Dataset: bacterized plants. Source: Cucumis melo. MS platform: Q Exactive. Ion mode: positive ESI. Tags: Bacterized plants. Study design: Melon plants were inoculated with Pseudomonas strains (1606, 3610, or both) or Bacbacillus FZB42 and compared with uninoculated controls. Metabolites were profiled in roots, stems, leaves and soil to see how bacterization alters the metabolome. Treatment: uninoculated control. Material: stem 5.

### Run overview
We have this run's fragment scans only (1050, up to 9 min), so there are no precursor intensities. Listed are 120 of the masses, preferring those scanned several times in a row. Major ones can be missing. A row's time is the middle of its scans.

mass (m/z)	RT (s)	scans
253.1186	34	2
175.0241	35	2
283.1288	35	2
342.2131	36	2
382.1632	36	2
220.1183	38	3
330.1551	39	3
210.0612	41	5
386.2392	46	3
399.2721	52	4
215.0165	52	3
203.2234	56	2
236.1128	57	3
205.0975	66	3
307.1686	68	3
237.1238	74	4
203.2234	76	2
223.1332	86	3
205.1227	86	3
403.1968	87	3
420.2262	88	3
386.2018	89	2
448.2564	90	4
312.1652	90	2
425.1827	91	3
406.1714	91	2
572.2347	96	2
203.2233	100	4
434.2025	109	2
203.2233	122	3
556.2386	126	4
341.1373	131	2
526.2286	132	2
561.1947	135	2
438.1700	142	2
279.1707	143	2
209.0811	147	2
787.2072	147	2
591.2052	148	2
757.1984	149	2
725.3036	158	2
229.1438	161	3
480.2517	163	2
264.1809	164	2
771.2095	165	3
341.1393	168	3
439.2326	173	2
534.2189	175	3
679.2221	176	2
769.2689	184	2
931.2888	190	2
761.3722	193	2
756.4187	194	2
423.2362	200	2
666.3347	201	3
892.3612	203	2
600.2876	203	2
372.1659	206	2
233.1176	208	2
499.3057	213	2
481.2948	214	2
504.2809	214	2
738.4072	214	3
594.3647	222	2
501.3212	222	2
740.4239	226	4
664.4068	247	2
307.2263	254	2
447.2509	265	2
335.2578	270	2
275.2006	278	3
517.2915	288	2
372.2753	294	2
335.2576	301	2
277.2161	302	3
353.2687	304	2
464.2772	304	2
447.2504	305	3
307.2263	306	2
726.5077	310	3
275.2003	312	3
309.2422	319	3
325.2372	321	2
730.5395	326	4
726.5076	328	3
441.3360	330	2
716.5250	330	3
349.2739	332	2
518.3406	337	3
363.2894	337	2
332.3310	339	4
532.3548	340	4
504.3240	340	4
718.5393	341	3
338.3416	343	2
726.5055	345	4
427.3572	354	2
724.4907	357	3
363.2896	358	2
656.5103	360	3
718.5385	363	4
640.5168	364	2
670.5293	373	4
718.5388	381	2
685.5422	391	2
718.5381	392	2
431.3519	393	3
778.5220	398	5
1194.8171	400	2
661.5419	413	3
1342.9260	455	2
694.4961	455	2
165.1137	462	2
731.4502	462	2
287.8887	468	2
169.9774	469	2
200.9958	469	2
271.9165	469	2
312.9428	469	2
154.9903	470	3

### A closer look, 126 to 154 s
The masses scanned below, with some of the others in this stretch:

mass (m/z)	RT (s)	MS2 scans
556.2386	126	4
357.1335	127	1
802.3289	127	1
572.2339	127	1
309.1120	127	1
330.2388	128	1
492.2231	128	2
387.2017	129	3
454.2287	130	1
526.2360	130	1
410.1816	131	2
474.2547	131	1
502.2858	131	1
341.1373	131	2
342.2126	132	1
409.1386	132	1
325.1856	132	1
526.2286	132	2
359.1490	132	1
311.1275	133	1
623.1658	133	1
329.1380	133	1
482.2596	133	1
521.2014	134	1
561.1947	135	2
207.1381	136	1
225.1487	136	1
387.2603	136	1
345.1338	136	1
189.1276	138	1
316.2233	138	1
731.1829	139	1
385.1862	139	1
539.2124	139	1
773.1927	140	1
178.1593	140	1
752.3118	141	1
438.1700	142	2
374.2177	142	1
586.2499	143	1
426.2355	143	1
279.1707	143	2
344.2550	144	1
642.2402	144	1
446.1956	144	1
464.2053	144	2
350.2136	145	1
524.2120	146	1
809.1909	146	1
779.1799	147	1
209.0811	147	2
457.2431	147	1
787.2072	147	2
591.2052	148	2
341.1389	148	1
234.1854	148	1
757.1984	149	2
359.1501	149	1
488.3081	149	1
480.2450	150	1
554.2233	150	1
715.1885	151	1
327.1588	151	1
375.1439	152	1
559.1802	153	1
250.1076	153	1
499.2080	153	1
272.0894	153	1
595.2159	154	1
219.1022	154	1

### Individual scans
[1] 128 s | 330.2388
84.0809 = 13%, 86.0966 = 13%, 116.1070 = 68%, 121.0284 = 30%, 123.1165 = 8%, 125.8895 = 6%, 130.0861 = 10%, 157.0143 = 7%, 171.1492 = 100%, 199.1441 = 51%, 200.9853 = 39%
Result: Best ion formula, uncertain: C16H32N3O4+.
Fragment ions:
  199.1441: C10H19N2O2+
  171.1492: C9H19N2O+
  130.0861: C6H12NO2+
  123.1165: C9H15+
  121.0284: C7H5O2+
  116.1070: C6H14NO+
  86.0966: C5H12N+
  84.0809: C5H10N+
Candidates for C16H31N3O4 [M+H]+, with the chance of each:
  Val-Val-Ile, CCC(C)C(NC(=O)C(NC(=O)C(N)C(C)C)C(C)C)C(=O)O, p=0.06
  Val-Val-Leu, CC(C)CC(NC(=O)C(NC(=O)C(N)C(C)C)C(C)C)C(=O)O, p=0.04
  CCC(NC(=O)C(N)C(C)CC)C(=O)NC(CC(C)C)C(=O)O (in silico), p=0.04
  something else, p=0.86

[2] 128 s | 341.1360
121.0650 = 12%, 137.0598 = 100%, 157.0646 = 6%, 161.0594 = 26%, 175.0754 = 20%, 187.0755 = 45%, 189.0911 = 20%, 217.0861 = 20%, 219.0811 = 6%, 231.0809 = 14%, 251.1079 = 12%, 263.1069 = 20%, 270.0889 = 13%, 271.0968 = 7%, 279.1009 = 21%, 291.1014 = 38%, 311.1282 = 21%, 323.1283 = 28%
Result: Tentatively pinoresinol, COc1cc(C2OCC3C(c4ccc(O)c(OC)c4)OCC23)ccc1O (C20H22O6, [M+H-H2O]+).
Fragment ions:
  323.1283: C20H19O4+ (loss of H2O)
  311.1282: C19H19O4+ (loss of CH2O)
  291.1014: C19H15O3+
  279.1009: C18H15O3+ (loss of C2H6O2)
  271.0968: C16H15O4+ (loss of C4H6O)
  270.0889: C16H14O4+•
  263.1069: C18H15O2+ (loss of C2H6O3)
  251.1079: C17H15O2+ (loss of C3H6O3)
  231.0809: C17H11O+
  219.0811: C16H11O+
  217.0861: C13H13O3+
  189.0911: C12H13O2+
  187.0755: C12H11O2+
  175.0754: C11H11O2+
  161.0594: C10H9O2+
  157.0646: C11H9O+
  137.0598: C8H9O2+
  121.0650: C8H9O+
Candidates for C20H22O6 [M+H-H2O]+, with the chance of each:
  pinoresinol, COc1cc(C2OCC3C(c4ccc(O)c(OC)c4)OCC23)ccc1O, p=0.70
  COc1cc(C2c3cc(O)c(OC)cc3CC3C(O)OCC23)ccc1O, p=0.08
  COc1cc(C2c3cc(O)c(OC)cc3C(O)C3COCC23)ccc1O, p=0.07
  something else, p=0.15

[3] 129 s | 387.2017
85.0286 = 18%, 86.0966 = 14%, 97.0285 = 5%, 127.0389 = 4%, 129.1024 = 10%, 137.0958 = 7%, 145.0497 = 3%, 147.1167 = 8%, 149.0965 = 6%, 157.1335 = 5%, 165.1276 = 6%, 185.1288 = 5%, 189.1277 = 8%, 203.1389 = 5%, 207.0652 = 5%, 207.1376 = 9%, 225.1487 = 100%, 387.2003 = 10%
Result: Neutral losses: C6H10O5 to 225.1487. Low-mass fragments fit 165.1276 C11H17O+, 149.0965 C10H13O+, 147.1167 C11H15+, 129.1024 C6H13N2O+, 97.0285 C5H5O2+, 86.0966 C5H12N+, 85.0286 C4H5O2+.

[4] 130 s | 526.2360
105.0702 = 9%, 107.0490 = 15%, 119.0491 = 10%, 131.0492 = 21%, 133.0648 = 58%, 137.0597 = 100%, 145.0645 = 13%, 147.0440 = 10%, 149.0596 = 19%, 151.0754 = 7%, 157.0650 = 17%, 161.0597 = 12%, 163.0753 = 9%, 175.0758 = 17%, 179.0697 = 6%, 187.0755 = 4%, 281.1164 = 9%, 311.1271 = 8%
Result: Low-mass fragments fit 105.0702 C8H9+. Formula candidates: C29H37NO6P+, score 0.22.

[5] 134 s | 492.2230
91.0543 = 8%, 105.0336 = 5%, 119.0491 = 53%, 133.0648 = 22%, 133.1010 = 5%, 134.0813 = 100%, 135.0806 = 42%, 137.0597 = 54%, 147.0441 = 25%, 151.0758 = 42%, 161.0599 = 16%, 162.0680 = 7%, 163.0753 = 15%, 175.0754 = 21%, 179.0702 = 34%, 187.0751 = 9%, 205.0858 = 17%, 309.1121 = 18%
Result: Formula candidates: C25H34NO9+, score 0.72. Top candidate: [M+NH4]+ of C25H30O9. Under C25H34NO9+: assigned product ions: 205.0858 C12H13O3+, 187.0751 C12H11O2+, 179.0702 C10H11O3+, 175.0754 C11H11O2+, 163.0753 C10H11O2+, 161.0599 C10H9O2+, 151.0758 C9H11O2+, 147.0441 C9H7O2+, 137.0597 C8H9O2+, 135.0806 C9H11O+, 133.1010 C10H13+, 133.0648 C9H9O+, 119.0491 C8H7O+, 105.0336 C7H5O+, 91.0543 C7H7+.

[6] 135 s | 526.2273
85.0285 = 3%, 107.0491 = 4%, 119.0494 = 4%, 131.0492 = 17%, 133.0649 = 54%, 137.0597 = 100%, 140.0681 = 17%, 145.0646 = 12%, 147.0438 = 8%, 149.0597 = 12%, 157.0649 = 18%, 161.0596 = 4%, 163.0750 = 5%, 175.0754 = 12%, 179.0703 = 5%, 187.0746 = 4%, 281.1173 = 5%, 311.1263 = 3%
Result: C25H36NO11+; most likely C25H32O11 as [M+NH4]+. No structure assigned.
Fragment ions:
  281.1173: C18H17O3+
  187.0746: C12H11O2+
  179.0703: C10H11O3+
  175.0754: C11H11O2+
  163.0750: C10H11O2+
  161.0596: C10H9O2+
  157.0649: C11H9O+
  149.0597: C9H9O2+
  147.0438: C9H7O2+
  145.0646: C10H9O+
  137.0597: C8H9O2+
  133.0649: C9H9O+
  131.0492: C9H7O+

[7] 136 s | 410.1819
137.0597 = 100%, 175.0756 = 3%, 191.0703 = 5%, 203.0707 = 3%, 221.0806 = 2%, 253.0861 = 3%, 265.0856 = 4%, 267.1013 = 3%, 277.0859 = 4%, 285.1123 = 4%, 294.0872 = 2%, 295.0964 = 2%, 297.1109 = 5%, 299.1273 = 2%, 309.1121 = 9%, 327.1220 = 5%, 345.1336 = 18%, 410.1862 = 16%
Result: C20H28NO8+; most likely C20H24O8 as [M+NH4]+. No structure assigned.
Fragment ions:
  345.1336: C19H21O6+
  327.1220: C19H19O5+
  309.1121: C19H17O4+
  297.1109: C18H17O4+
  285.1123: C17H17O4+
  265.0856: C17H13O3+
  191.0703: C11H11O3+
  137.0597: C8H9O2+
Candidates for C20H24O8 [M+NH4]+, with the chance of each:
  Massoniresinol, COc1cc(CC2(O)COC(c3ccc(O)c(OC)c3)C2(O)CO)ccc1O, p=0.09
  COc1cc(C2Oc3c(OC)cc(C(O)C(O)CO)cc3C2CO)ccc1O, p=0.06
  something else, p=0.85

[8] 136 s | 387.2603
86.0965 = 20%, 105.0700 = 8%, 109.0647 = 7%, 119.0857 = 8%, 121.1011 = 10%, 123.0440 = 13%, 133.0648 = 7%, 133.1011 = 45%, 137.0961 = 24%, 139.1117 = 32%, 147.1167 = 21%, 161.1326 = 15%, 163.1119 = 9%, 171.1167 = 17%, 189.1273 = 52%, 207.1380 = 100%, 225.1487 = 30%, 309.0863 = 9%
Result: Best ion formula, uncertain: C18H35N4O5+. This spectrum alone may not be enough to confirm it.
Fragment ions:
  225.1487: C13H21O3+
  207.1380: C13H19O2+
  189.1273: C13H17O+
  171.1167: C13H15+
  163.1119: C11H15O+
  161.1326: C12H17+
  147.1167: C11H15+
  139.1117: C9H15O+
  137.0961: C9H13O+
  133.1011: C10H13+
  133.0648: C9H9O+
  123.0440: C7H7O2+
  121.1011: C9H13+
  119.0857: C9H11+
  109.0647: C7H9O+
  105.0700: C8H9+
  86.0965: C5H12N+

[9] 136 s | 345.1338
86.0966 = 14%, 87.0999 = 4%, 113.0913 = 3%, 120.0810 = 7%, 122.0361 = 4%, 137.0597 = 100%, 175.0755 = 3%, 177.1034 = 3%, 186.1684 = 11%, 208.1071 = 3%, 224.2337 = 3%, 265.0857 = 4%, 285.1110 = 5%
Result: Low-mass fragments fit 120.0810 C8H10N+, 86.0966 C5H12N+.

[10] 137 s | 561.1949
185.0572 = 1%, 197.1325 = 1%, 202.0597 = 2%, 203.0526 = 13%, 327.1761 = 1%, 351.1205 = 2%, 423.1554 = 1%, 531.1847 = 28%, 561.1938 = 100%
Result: C26H34NaO12+; most likely C26H34O12 as [M+Na]+. No structure assigned.
Fragment ions:
  561.1938: precursor
  531.1847: C25H32NaO11+ (loss of CH2O)
  351.1205: C19H20NaO5+
  203.0526: C6H12NaO6+
  197.1325: C15H17+
  185.0572: C10H10NaO2+

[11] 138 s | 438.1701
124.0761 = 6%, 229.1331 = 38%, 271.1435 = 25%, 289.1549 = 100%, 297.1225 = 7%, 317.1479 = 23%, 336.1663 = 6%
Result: Low-mass fragments fit 124.0761 C7H10NO+. Formula candidates: C20H28N3O6S+, score 0.49.

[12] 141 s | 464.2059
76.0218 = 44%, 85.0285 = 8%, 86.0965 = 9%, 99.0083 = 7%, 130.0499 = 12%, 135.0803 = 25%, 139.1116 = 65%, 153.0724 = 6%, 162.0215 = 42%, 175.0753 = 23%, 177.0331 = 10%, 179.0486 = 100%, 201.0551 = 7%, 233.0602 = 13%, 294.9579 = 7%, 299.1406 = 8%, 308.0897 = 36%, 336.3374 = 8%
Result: Level 3: C19H33N3O8S | [M+H]+ | 4-hydroxynonenal glutathione or isomer | CCCCCC(O)C(CC=O)SCC(NC(=O)CCC(N)C(=O)O)C(=O)NCC(=O)O.
Fragment ions:
  308.0897: C10H18N3O6S+
  162.0215: C5H8NO3S+
  139.1116: C9H15O+
  130.0499: C5H8NO3+
  86.0965: C5H12N+
  76.0218: C2H6NS+

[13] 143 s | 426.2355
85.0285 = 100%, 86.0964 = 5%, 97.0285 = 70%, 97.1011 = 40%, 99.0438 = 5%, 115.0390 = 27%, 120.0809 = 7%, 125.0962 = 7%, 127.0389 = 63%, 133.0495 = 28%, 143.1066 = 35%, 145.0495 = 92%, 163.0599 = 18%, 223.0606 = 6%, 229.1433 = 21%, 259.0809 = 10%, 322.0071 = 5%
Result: C18H36NO10+; most likely C18H32O10 as [M+NH4]+. No structure assigned.
Fragment ions:
  229.1433: C12H21O4+
  223.0606: C11H11O5+
  163.0599: C6H11O5+
  145.0495: C6H9O4+
  143.1066: C8H15O2+
  133.0495: C5H9O4+
  127.0389: C6H7O3+
  125.0962: C8H13O+
  115.0390: C5H7O3+
  99.0438: C5H7O2+
  97.1011: C7H13+
  97.0285: C5H5O2+
  85.0285: C4H5O2+

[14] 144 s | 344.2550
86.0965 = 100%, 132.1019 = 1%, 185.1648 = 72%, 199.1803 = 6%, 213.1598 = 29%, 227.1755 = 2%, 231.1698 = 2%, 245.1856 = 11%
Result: [M+H]+ of C17H33N3O4; a weak lead is Val-Leu-Ile, CCC(C)C(NC(=O)C(CC(C)C)NC(=O)C(N)C(C)C)C(=O)O or something close to it. Class: Polypeptides.
Fragment ions:
  245.1856: C12H25N2O3+ (loss of C5H9NO)
  213.1598: C11H21N2O2+
  199.1803: C11H23N2O+
  185.1648: C10H21N2O+
  86.0965: C5H12N+

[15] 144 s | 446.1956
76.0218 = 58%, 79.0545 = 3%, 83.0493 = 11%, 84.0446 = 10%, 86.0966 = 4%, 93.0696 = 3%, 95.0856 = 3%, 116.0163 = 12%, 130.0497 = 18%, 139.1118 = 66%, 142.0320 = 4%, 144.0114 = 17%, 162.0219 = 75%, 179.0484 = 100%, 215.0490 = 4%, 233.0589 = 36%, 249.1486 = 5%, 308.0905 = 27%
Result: Appears at about the same time as scan 12, and together they fit one molecule, C19H33N3O8S, as [M+H]+ there and [M+H-H2O]+ here. That would make the ion C19H32N3O7S+.
Fragment ions:
  308.0905: C10H18N3O6S+
  162.0219: C5H8NO3S+
  144.0114: C5H6NO2S+
  142.0320: C6H8NOS+
  139.1118: C9H15O+
  130.0497: C5H8NO3+
  116.0163: C4H6NOS+
  95.0856: C7H11+
  84.0446: C4H6NO+
  83.0493: C5H7O+
  79.0545: C6H7+
  76.0218: C2H6NS+

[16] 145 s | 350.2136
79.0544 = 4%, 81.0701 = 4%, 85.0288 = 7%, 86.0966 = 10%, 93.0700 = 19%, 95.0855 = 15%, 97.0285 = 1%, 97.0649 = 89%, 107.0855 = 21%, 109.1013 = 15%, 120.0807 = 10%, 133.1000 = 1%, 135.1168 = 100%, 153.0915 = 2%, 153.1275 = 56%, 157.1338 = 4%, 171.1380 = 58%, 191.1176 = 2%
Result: Low-mass fragments fit 153.1275 C10H17O+, 135.1168 C10H15+, 120.0807 C8H10N+, 109.1013 C8H13+, 107.0855 C8H11+, 95.0855 C7H11+, 93.0700 C7H9+, 86.0966 C5H12N+, 85.0288 C4H5O2+. Formula candidates: C23H28NO2+, score 0.42.

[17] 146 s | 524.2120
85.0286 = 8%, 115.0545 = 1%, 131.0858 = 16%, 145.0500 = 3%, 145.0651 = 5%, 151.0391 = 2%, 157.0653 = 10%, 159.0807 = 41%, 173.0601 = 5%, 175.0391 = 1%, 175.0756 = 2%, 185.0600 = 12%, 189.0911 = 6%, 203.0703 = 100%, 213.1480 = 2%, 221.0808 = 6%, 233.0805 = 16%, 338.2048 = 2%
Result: C25H34NO11+; most likely C25H30O11 as [M+NH4]+. No structure assigned.
Fragment ions:
  233.0805: C13H13O4+
  221.0808: C12H13O4+
  203.0703: C12H11O3+
  189.0911: C12H13O2+
  185.0600: C12H9O2+
  173.0601: C11H9O2+
  159.0807: C11H11O+
  157.0653: C11H9O+
  145.0651: C10H9O+
  131.0858: C10H11+
  85.0286: C4H5O2+

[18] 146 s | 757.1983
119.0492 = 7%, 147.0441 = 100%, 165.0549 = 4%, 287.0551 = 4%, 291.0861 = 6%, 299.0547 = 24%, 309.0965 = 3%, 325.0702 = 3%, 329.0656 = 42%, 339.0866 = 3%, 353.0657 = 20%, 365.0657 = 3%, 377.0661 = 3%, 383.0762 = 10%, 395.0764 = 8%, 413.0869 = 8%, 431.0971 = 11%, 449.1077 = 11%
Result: Formula C36H36O18, ion [M+H]+. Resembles Isoorientin-2''-O-(6'''-(E)-P-coumaroyl)-glucoside (O=C(C=Cc1ccc(O)cc1)OCC1OC(OC2C(c3c(O)cc4oc(-c5ccc(O)c(O)c5)cc(=O)c4c3O)OC(CO)C(O)C2O)C(O)C(O)C1O) but not peak for peak; possibly an isomer. Belongs to Flavonoids.
Fragment ions:
  449.1077: C21H21O11+
  413.0869: C21H17O9+
  383.0762: C20H15O8+
  377.0661: C21H13O7+
  353.0657: C19H13O7+
  329.0656: C17H13O7+
  309.0965: C15H17O7+
  299.0547: C16H11O6+
  291.0861: C15H15O6+
  287.0551: C15H11O6+
  165.0549: C9H9O3+
  147.0441: C9H7O2+

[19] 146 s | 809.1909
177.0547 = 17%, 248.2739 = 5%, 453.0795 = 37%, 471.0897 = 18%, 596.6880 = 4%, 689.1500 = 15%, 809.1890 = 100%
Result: C37H38NaO19+; most likely C37H38O19 as [M+Na]+. No structure assigned. Class: Flavonoids.
Fragment ions:
  809.1890: precursor
  177.0547: C10H9O3+
Candidates for C37H38O19 [M+Na]+, with the chance of each:
  COc1cc(C=CC(=O)OCC2OC(OC3C(c4c(O)cc5oc(-c6ccc(O)c(O)c6)cc(=O)c5c4O)OC(CO)C(O)C3O)C(O)C(O)C2O)ccc1O, p=0.10
  something else, p=0.90

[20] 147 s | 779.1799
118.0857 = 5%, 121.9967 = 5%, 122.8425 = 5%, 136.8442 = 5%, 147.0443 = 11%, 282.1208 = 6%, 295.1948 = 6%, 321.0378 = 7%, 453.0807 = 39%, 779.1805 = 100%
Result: Appears at about the same time as scan 18, and together they fit one molecule, C36H36O18, as [M+H]+ there and [M+Na]+ here. That would make the ion C36H36NaO18+.
Fragment ions:
  779.1805: precursor
  147.0443: C9H7O2+

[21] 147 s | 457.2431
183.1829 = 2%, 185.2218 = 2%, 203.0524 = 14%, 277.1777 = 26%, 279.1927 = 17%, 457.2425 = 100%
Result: C21H38NaO9+; most likely C21H38O9 as [M+Na]+. No structure assigned.
Fragment ions:
  457.2425: precursor
  279.1927: C15H28NaO3+
  277.1777: C15H26NaO3+
  203.0524: C6H12NaO6+

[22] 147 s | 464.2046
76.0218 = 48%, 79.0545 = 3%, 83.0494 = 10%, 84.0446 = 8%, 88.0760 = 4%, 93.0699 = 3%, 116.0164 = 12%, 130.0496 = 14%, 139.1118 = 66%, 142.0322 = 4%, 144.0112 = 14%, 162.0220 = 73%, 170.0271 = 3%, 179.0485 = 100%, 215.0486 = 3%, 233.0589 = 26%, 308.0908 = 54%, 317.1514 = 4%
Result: C19H34N3O8S+; most likely C19H33N3O8S as [M+H]+. No structure assigned.
Fragment ions:
  308.0908: C10H18N3O6S+
  162.0220: C5H8NO3S+
  144.0112: C5H6NO2S+
  139.1118: C9H15O+
  130.0496: C5H8NO3+
  116.0164: C4H6NOS+
  88.0760: C4H10NO+
  84.0446: C4H6NO+
  83.0494: C5H7O+
  76.0218: C2H6NS+
Candidates for C19H33N3O8S [M+H]+, with the chance of each:
  GSHNA, CCCCCC1OC(O)CC1SCC(NC(=O)CCC(N)C(=O)O)C(=O)NCC(=O)O, p=0.43
  4-hydroxynonenal glutathione, CCCCCC(O)C(CC=O)SCC(NC(=O)CCC(N)C(=O)O)C(=O)NCC(=O)O, p=0.22
  CCCCCC(O)CC=C(O)NC(CCC(=O)NC(CS)C(=O)NCC(=O)O)C(=O)O, p=0.03
  something else, p=0.32

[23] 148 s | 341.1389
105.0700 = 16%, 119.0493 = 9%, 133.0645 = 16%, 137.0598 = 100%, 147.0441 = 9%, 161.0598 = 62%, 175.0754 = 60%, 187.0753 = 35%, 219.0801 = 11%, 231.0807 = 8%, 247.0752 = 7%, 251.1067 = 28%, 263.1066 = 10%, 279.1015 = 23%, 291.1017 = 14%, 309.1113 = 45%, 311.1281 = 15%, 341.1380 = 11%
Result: The ion is C20H21O5+.
Fragment ions:
  341.1380: precursor
  311.1281: C19H19O4+ (loss of CH2O)
  309.1113: C19H17O4+ (loss of CH4O)
  291.1017: C19H15O3+
  279.1015: C18H15O3+ (loss of C2H6O2)
  263.1066: C18H15O2+ (loss of C2H6O3)
  251.1067: C17H15O2+ (loss of C3H6O3)
  247.0752: C17H11O2+
  231.0807: C17H11O+
  219.0801: C16H11O+
  187.0753: C12H11O2+
  175.0754: C11H11O2+
  161.0598: C10H9O2+
  147.0441: C9H7O2+
  137.0598: C8H9O2+
  133.0645: C9H9O+
  119.0493: C8H7O+
  105.0700: C8H9+

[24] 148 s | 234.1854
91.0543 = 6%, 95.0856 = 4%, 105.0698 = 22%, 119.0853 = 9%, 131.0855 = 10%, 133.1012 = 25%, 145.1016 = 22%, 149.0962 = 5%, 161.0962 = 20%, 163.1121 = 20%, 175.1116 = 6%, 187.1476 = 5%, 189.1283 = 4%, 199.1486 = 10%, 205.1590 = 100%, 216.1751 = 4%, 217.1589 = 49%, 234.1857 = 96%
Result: The ion is C15H24NO+.
Fragment ions:
  234.1857: precursor
  217.1589: C15H21O+ (loss of NH3)
  216.1751: C15H22N+ (loss of H2O)
  205.1590: C14H21O+ (loss of CH3N)
  199.1486: C15H19+ (loss of H2O + NH3)
  187.1476: C14H19+ (loss of CH5NO)
  175.1116: C12H15O+ (loss of C3H9N)
  163.1121: C11H15O+ (loss of C4H9N)
  161.0962: C11H13O+ (loss of C4H11N)
  149.0962: C10H13O+ (loss of C5H11N)
  145.1016: C11H13+ (loss of C4H11NO)
  133.1012: C10H13+
  131.0855: C10H11+
  119.0853: C9H11+
  105.0698: C8H9+
  95.0856: C7H11+
  91.0543: C7H7+

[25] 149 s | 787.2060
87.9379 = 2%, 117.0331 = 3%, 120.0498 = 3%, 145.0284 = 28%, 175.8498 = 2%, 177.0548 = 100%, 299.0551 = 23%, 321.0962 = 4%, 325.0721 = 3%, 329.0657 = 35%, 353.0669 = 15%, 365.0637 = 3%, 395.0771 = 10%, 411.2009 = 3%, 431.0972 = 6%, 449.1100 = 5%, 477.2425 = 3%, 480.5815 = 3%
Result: Appears at about the same time as scan 19, and the two masses fit one molecule, C37H38O19, as [M+Na]+ there and [M+H]+ here. [M+H]+ of C37H38O19: COc1cc(C=CC(=O)OCC2OC(OC3C(c4c(O)cc5oc(-c6ccc(O)c(O)c6)cc(=O)c5c4O)OC(CO)C(O)C3O)C(O)C(O)C2O)ccc1O, or an isomer much like it. Class: Flavonoids.
Fragment ions:
  449.1100: C21H21O11+
  431.0972: C21H19O10+
  395.0771: C21H15O8+
  353.0669: C19H13O7+
  329.0657: C17H13O7+
  321.0962: C16H17O7+
  299.0551: C16H11O6+
  177.0548: C10H9O3+
  145.0284: C9H5O2+
Candidates for C37H38O19 [M+H]+, with the chance of each:
  COc1cc(C=CC(=O)OCC2OC(OC3C(c4c(O)cc5oc(-c6ccc(O)c(O)c6)cc(=O)c5c4O)OC(CO)C(O)C3O)C(O)C(O)C2O)ccc1O, p=0.19
  7-O-(6-feruoylglucosyl)isoorientin, COc1cc(C=CC(=O)OCC2OC(Oc3cc4oc(-c5ccc(O)c(O)c5)cc(=O)c4c(O)c3C3OC(CO)C(O)C(O)C3O)C(O)C(O)C2O)ccc1O, p=0.08
  something else, p=0.73

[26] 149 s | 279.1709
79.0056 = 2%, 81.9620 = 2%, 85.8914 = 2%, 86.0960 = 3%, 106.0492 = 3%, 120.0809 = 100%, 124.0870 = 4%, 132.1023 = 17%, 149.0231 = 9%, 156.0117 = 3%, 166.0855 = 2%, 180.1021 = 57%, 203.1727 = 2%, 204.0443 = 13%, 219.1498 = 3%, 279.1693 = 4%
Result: C15H23N2O3+; most likely C15H22N2O3 as [M+H]+. No structure assigned. Class: Carboxylic acids and derivatives.
Fragment ions:
  279.1693: precursor
  180.1021: C10H14NO2+ (loss of C5H9NO)
  149.0231: C8H5O3+
  132.1023: C6H14NO2+
  120.0809: C8H10N+

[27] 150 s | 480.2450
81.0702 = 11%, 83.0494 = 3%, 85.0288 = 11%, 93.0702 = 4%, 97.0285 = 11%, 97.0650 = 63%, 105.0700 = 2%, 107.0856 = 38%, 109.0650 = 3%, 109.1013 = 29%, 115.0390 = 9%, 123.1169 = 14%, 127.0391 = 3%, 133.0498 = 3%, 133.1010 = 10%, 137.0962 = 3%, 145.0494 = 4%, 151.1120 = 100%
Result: C21H38NO11+; most likely C21H34O11 as [M+NH4]+. No structure assigned.
Fragment ions:
  151.1120: C10H15O+
  133.1010: C10H13+
  123.1169: C9H15+
  115.0390: C5H7O3+
  109.1013: C8H13+
  107.0856: C8H11+
  97.0650: C6H9O+
  97.0285: C5H5O2+
  85.0288: C4H5O2+
  81.0702: C6H9+

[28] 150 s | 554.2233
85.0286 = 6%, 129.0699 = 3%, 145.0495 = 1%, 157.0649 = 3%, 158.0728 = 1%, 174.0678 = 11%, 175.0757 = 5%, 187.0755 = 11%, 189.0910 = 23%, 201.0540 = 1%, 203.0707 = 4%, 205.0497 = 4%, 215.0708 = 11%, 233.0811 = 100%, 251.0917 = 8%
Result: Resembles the [M+NH4]+ spectrum of Isolariciresinol 9'-O-glucoside (COc1cc(C2c3cc(O)c(OC)cc3CC(CO)C2COC2OC(CO)C(O)C(O)C2O)ccc1O, m/z 540.2439); the precursor differs by +O -H2. Likely C26H32O12, observed as [M+NH4]+. Suggests CH2 oxidized to a carbonyl. The formula is firmer than the structure.
Fragment ions:
  251.0917: C13H15O5+
  233.0811: C13H13O4+
  215.0708: C13H11O3+
  203.0707: C12H11O3+
  201.0540: C12H9O3+
  189.0910: C12H13O2+
  187.0755: C12H11O2+
  175.0757: C11H11O2+
  174.0678: C11H10O2+•
  157.0649: C11H9O+
  129.0699: C10H9+

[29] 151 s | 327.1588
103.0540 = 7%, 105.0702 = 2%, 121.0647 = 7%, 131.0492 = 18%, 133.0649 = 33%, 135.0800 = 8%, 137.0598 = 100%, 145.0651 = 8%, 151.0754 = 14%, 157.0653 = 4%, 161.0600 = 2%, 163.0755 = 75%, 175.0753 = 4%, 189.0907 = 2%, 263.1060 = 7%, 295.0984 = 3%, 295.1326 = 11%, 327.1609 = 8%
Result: The ion is C20H23O4+.
Fragment ions:
  327.1609: precursor
  295.1326: C19H19O3+ (loss of CH4O)
  263.1060: C18H15O2+
  175.0753: C11H11O2+
  163.0755: C10H11O2+
  151.0754: C9H11O2+
  145.0651: C10H9O+
  137.0598: C8H9O2+
  135.0800: C9H11O+
  133.0649: C9H9O+
  131.0492: C9H7O+
  121.0647: C8H9O+
  103.0540: C8H7+

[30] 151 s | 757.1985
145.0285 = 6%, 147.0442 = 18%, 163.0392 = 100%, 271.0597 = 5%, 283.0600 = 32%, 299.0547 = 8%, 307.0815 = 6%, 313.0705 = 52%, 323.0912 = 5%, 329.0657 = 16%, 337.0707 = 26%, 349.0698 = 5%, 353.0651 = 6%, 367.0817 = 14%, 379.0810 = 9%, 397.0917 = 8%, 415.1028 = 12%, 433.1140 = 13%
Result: [M+H]+ of C36H36O18; a weak lead is O=C(C=Cc1ccc(O)c(O)c1)OCC1OC(OC2C(c3c(O)cc4oc(-c5ccc(O)cc5)cc(=O)c4c3O)OC(CO)C(O)C2O)C(O)C(O)C1O or something close to it. Class: Flavonoids.
Fragment ions:
  433.1140: C21H21O10+
  415.1028: C21H19O9+
  397.0917: C21H17O8+
  379.0810: C21H15O7+
  367.0817: C20H15O7+
  353.0651: C19H13O7+
  349.0698: C20H13O6+
  337.0707: C19H13O6+
  329.0657: C17H13O7+
  323.0912: C19H15O5+
  313.0705: C17H13O6+
  307.0815: C15H15O7+
  299.0547: C16H11O6+
  283.0600: C16H11O5+
  271.0597: C15H11O5+
  163.0392: C9H7O3+
  147.0442: C9H7O2+
  145.0285: C9H5O2+
Candidates for C36H36O18 [M+H]+, with the chance of each:
  O=C(C=Cc1ccc(O)c(O)c1)OCC1OC(OC2C(c3c(O)cc4oc(-c5ccc(O)cc5)cc(=O)c4c3O)OC(CO)C(O)C2O)C(O)C(O)C1O, p=0.23
  Isovitexin 7-O-(6'''-caffeoyl)-glucopyranoside, O=C(C=Cc1ccc(O)c(O)c1)OCC1OC(Oc2cc3oc(-c4ccc(O)cc4)cc(=O)c3c(O)c2C2OC(CO)C(O)C(O)C2O)C(O)C(O)C1O, p=0.08
  something else, p=0.69

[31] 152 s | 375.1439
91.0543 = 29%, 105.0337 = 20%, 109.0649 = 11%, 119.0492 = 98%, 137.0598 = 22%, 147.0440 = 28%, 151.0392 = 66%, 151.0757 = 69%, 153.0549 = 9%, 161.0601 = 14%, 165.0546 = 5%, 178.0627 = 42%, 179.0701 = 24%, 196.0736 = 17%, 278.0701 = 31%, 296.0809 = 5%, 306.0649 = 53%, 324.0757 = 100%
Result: C20H23O7+; most likely C20H22O7 as [M+H]+. No structure assigned.
Fragment ions:
  196.0736: C10H12O4+•
  179.0701: C10H11O3+
  178.0627: C10H10O3+•
  165.0546: C9H9O3+
  161.0601: C10H9O2+
  153.0549: C8H9O3+
  151.0757: C9H11O2+
  151.0392: C8H7O3+
  147.0440: C9H7O2+
  137.0598: C8H9O2+
  119.0492: C8H7O+
  109.0649: C7H9O+
  105.0337: C7H5O+
  91.0543: C7H7+

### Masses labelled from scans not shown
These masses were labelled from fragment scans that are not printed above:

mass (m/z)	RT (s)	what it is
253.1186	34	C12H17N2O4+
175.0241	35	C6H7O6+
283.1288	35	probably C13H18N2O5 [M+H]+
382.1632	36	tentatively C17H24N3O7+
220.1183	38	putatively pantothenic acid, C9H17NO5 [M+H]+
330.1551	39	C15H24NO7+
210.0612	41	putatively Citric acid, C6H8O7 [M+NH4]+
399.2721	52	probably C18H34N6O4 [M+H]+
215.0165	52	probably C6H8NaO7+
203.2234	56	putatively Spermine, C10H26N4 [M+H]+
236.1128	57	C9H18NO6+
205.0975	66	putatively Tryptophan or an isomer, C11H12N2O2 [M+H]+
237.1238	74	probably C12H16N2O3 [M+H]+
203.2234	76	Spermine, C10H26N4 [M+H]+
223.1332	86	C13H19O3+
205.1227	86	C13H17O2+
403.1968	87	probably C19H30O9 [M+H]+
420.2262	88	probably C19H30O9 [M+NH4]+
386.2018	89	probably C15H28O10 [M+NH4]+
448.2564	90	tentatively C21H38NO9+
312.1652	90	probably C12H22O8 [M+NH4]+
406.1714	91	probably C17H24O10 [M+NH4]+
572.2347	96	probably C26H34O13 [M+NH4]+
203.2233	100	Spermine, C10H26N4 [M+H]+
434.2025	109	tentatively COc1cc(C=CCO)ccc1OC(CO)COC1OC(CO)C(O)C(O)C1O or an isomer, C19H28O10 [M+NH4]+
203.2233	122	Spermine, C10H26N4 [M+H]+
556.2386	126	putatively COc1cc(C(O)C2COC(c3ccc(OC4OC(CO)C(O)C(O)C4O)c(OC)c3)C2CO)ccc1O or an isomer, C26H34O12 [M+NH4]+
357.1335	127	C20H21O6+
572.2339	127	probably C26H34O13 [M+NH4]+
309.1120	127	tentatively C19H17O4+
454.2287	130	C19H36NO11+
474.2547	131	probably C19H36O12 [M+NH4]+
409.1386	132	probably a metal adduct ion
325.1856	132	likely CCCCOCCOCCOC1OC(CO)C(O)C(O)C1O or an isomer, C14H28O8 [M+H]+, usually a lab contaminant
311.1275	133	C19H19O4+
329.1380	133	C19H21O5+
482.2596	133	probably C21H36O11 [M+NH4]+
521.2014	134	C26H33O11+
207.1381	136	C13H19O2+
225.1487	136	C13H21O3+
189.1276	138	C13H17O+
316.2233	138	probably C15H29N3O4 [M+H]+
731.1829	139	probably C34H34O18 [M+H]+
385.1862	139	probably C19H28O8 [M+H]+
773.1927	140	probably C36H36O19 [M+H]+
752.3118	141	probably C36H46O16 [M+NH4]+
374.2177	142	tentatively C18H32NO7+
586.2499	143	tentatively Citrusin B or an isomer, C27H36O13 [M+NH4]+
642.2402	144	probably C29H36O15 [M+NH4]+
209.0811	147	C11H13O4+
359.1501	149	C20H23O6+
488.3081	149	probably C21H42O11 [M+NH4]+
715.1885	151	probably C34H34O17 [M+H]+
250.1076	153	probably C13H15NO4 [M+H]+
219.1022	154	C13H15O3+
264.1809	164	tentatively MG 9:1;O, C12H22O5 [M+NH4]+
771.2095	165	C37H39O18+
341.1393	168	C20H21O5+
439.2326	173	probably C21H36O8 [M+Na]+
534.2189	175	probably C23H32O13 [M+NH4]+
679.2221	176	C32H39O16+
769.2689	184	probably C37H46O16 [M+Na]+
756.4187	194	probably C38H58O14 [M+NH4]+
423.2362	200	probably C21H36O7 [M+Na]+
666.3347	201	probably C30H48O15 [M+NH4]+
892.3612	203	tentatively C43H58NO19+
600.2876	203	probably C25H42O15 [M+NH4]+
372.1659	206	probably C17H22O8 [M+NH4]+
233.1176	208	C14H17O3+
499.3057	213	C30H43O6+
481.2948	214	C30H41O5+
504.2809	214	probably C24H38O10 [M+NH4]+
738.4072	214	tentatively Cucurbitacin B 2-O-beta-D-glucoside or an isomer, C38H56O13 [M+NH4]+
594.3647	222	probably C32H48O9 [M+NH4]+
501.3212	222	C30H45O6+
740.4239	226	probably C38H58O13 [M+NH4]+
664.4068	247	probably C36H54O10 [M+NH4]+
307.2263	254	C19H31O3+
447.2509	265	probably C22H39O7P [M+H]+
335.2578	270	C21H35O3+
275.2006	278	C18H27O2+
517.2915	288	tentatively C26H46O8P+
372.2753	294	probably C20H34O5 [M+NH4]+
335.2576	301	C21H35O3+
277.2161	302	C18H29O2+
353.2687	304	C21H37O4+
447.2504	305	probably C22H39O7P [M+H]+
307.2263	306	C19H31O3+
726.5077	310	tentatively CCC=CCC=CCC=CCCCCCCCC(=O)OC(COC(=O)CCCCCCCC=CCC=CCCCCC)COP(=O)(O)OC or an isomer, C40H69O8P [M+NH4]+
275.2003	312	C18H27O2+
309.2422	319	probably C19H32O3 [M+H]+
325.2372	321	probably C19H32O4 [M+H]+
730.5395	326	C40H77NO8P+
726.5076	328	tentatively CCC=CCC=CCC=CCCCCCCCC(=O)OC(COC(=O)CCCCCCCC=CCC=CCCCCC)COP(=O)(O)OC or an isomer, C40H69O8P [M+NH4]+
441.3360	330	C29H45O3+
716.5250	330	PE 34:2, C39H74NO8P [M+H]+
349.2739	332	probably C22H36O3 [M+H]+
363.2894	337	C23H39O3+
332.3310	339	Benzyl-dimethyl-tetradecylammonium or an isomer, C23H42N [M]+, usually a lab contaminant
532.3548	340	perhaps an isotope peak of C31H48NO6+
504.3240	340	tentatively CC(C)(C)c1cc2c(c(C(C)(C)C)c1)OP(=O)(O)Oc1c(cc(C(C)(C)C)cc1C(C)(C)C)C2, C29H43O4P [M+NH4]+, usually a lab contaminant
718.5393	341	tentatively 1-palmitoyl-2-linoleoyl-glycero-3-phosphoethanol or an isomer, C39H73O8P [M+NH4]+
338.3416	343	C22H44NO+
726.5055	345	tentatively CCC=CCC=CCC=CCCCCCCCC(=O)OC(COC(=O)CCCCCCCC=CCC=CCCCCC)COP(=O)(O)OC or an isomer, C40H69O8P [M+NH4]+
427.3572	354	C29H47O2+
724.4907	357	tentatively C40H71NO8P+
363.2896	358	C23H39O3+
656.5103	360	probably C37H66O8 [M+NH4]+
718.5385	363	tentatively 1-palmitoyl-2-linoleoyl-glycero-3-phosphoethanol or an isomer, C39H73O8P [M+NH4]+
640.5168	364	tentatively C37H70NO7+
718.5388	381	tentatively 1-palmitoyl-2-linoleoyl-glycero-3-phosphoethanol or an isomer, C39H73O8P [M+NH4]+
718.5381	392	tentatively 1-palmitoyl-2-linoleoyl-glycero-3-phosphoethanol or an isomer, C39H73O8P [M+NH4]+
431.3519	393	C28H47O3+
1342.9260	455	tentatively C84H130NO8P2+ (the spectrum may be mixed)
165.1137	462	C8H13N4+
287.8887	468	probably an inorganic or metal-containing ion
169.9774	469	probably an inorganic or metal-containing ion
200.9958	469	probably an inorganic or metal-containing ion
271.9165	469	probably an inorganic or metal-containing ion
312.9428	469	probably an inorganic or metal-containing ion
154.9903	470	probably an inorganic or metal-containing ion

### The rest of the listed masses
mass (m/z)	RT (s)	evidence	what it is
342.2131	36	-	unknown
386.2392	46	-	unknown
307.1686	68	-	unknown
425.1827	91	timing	probably [M+Na]+ of the molecule that gives 420.2262 (C19H30O9)
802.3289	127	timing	probably [2M+NH4]+ of the molecule that gives 410.1816 (C20H24O8)
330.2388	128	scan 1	tentatively C16H32N3O4+
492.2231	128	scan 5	unknown
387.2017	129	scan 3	unknown
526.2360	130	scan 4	unknown
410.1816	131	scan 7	probably C20H24O8 [M+NH4]+
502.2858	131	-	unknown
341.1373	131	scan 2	tentatively pinoresinol, C20H22O6 [M+H-H2O]+
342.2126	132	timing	probably [M+NH4]+ of the molecule that gives 325.1856 (likely CCCCOCCOCCOC1OC(CO)C(O)C(O)C1O or an isomer), usually a lab contaminant
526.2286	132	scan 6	probably C25H32O11 [M+NH4]+
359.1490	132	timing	probably [M+H]+ of the molecule that gives 341.1373 (tentatively pinoresinol)
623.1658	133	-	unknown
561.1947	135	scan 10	probably C26H34O12 [M+Na]+
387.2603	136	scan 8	tentatively C18H35N4O5+
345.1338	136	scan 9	unknown
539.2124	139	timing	probably [M+H]+ of the molecule that gives 561.1947 (C26H34O12)
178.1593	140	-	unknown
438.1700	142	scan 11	unknown
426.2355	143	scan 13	probably C18H32O10 [M+NH4]+
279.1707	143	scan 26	probably C15H22N2O3 [M+H]+
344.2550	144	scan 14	tentatively Val-Leu-Ile or an isomer, C17H33N3O4 [M+H]+
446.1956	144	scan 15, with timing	probably [M+H-H2O]+ of the molecule that gives 464.2053 (tentatively 4-hydroxynonenal glutathione or an isomer)
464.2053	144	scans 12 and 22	tentatively 4-hydroxynonenal glutathione or an isomer, C19H33N3O8S [M+H]+
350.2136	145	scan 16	unknown
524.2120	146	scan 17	probably C25H30O11 [M+NH4]+
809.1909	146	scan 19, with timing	probably [M+Na]+ of the molecule that gives 787.2072 (C37H38O19)
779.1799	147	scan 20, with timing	probably [M+Na]+ of the molecule that gives 757.1984 (C36H36O18)
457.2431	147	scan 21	probably C21H38O9 [M+Na]+
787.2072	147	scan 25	COc1cc(C=CC(=O)OCC2OC(OC3C(c4c(O)cc5oc(-c6ccc(O)c(O)c6)cc(=O)c5c4O)OC(CO)C(O)C3O)C(O)C(O)C2O)ccc1O or an isomer, C37H38O19 [M+H]+
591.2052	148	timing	probably [M+Na]+ of the molecule that gives 586.2499 (tentatively Citrusin B or an isomer)
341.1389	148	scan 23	C20H21O5+
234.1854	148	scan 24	C15H24NO+
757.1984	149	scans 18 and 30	tentatively Isoorientin-2''-O-(6'''-(E)-P-coumaroyl)-glucoside or an isomer, C36H36O18 [M+H]+
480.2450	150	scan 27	probably C21H34O11 [M+NH4]+
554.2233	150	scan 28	probably C26H32O12 [M+NH4]+
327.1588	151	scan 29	C20H23O4+
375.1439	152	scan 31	probably C20H22O7 [M+H]+
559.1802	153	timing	probably [M+Na]+ of the molecule that gives 554.2233 (C26H32O12)
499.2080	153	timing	probably [2M+H]+ of the molecule that gives 250.1076 (C13H15NO4)
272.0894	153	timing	probably [M+Na]+ of the molecule that gives 250.1076 (C13H15NO4)
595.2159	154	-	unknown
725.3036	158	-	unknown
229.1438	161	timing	probably [M+H-H2O]+ of the molecule that gives 264.1809 (tentatively MG 9:1;O)
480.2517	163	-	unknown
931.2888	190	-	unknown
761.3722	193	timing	probably [M+Na]+ of the molecule that gives 756.4187 (C38H58O14)
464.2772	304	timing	probably [M+NH4]+ of the molecule that gives 447.2504 (C22H39O7P)
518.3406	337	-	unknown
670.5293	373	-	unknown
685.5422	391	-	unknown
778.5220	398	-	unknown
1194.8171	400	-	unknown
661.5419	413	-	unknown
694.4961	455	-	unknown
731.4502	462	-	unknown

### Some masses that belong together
- At 88 s, 2 masses probably come from one molecule, C19H30O9: 420.2262 [M+NH4]+ and 425.1827 [M+Na]+.
- At 131 s, 2 masses probably come from one molecule, C20H24O8: 410.1816 [M+NH4]+ and 802.3289 [2M+NH4]+.
- At 131 s, 2 masses probably come from one molecule, tentatively pinoresinol (C20H22O6): 341.1373 [M+H-H2O]+ and 359.1490 [M+H]+.
- At 132 s, 2 masses probably come from one molecule, likely CCCCOCCOCCOC1OC(CO)C(O)C(O)C1O or an isomer (C14H28O8), usually a lab contaminant: 325.1856 [M+H]+ and 342.2126 [M+NH4]+.
- At 135 s, 2 masses probably come from one molecule, C26H34O12: 561.1947 [M+Na]+ and 539.2124 [M+H]+.
- At 143 s, 2 masses probably come from one molecule, tentatively Citrusin B or an isomer (C27H36O13): 586.2499 [M+NH4]+ and 591.2052 [M+Na]+.
- At 144 s, 2 masses probably come from one molecule, tentatively 4-hydroxynonenal glutathione or an isomer (C19H33N3O8S): 464.2053 [M+H]+ and 446.1956 [M+H-H2O]+.
- At 147 s, 2 masses probably come from one molecule, COc1cc(C=CC(=O)OCC2OC(OC3C(c4c(O)cc5oc(-c6ccc(O)c(O)c6)cc(=O)c5c4O)OC(CO)C(O)C3O)C(O)C(O)C2O)ccc1O or an isomer (C37H38O19): 787.2072 [M+H]+ and 809.1909 [M+Na]+.
- At 149 s, 2 masses probably come from one molecule, tentatively Isoorientin-2''-O-(6'''-(E)-P-coumaroyl)-glucoside or an isomer (C36H36O18): 757.1984 [M+H]+ and 779.1799 [M+Na]+.
- At 150 s, 2 masses probably come from one molecule, C26H32O12: 554.2233 [M+NH4]+ and 559.1802 [M+Na]+.
- At 153 s, 3 masses probably come from one molecule, C13H15NO4: 250.1076 [M+H]+, 272.0894 [M+Na]+ and 499.2080 [2M+H]+.
- At 164 s, 2 masses probably come from one molecule, tentatively MG 9:1;O (C12H22O5): 264.1809 [M+NH4]+ and 229.1438 [M+H-H2O]+.
- At 194 s, 2 masses probably come from one molecule, C38H58O14: 756.4187 [M+NH4]+ and 761.3722 [M+Na]+.
- At 305 s, 2 masses probably come from one molecule, C22H39O7P: 447.2504 [M+H]+ and 464.2772 [M+NH4]+.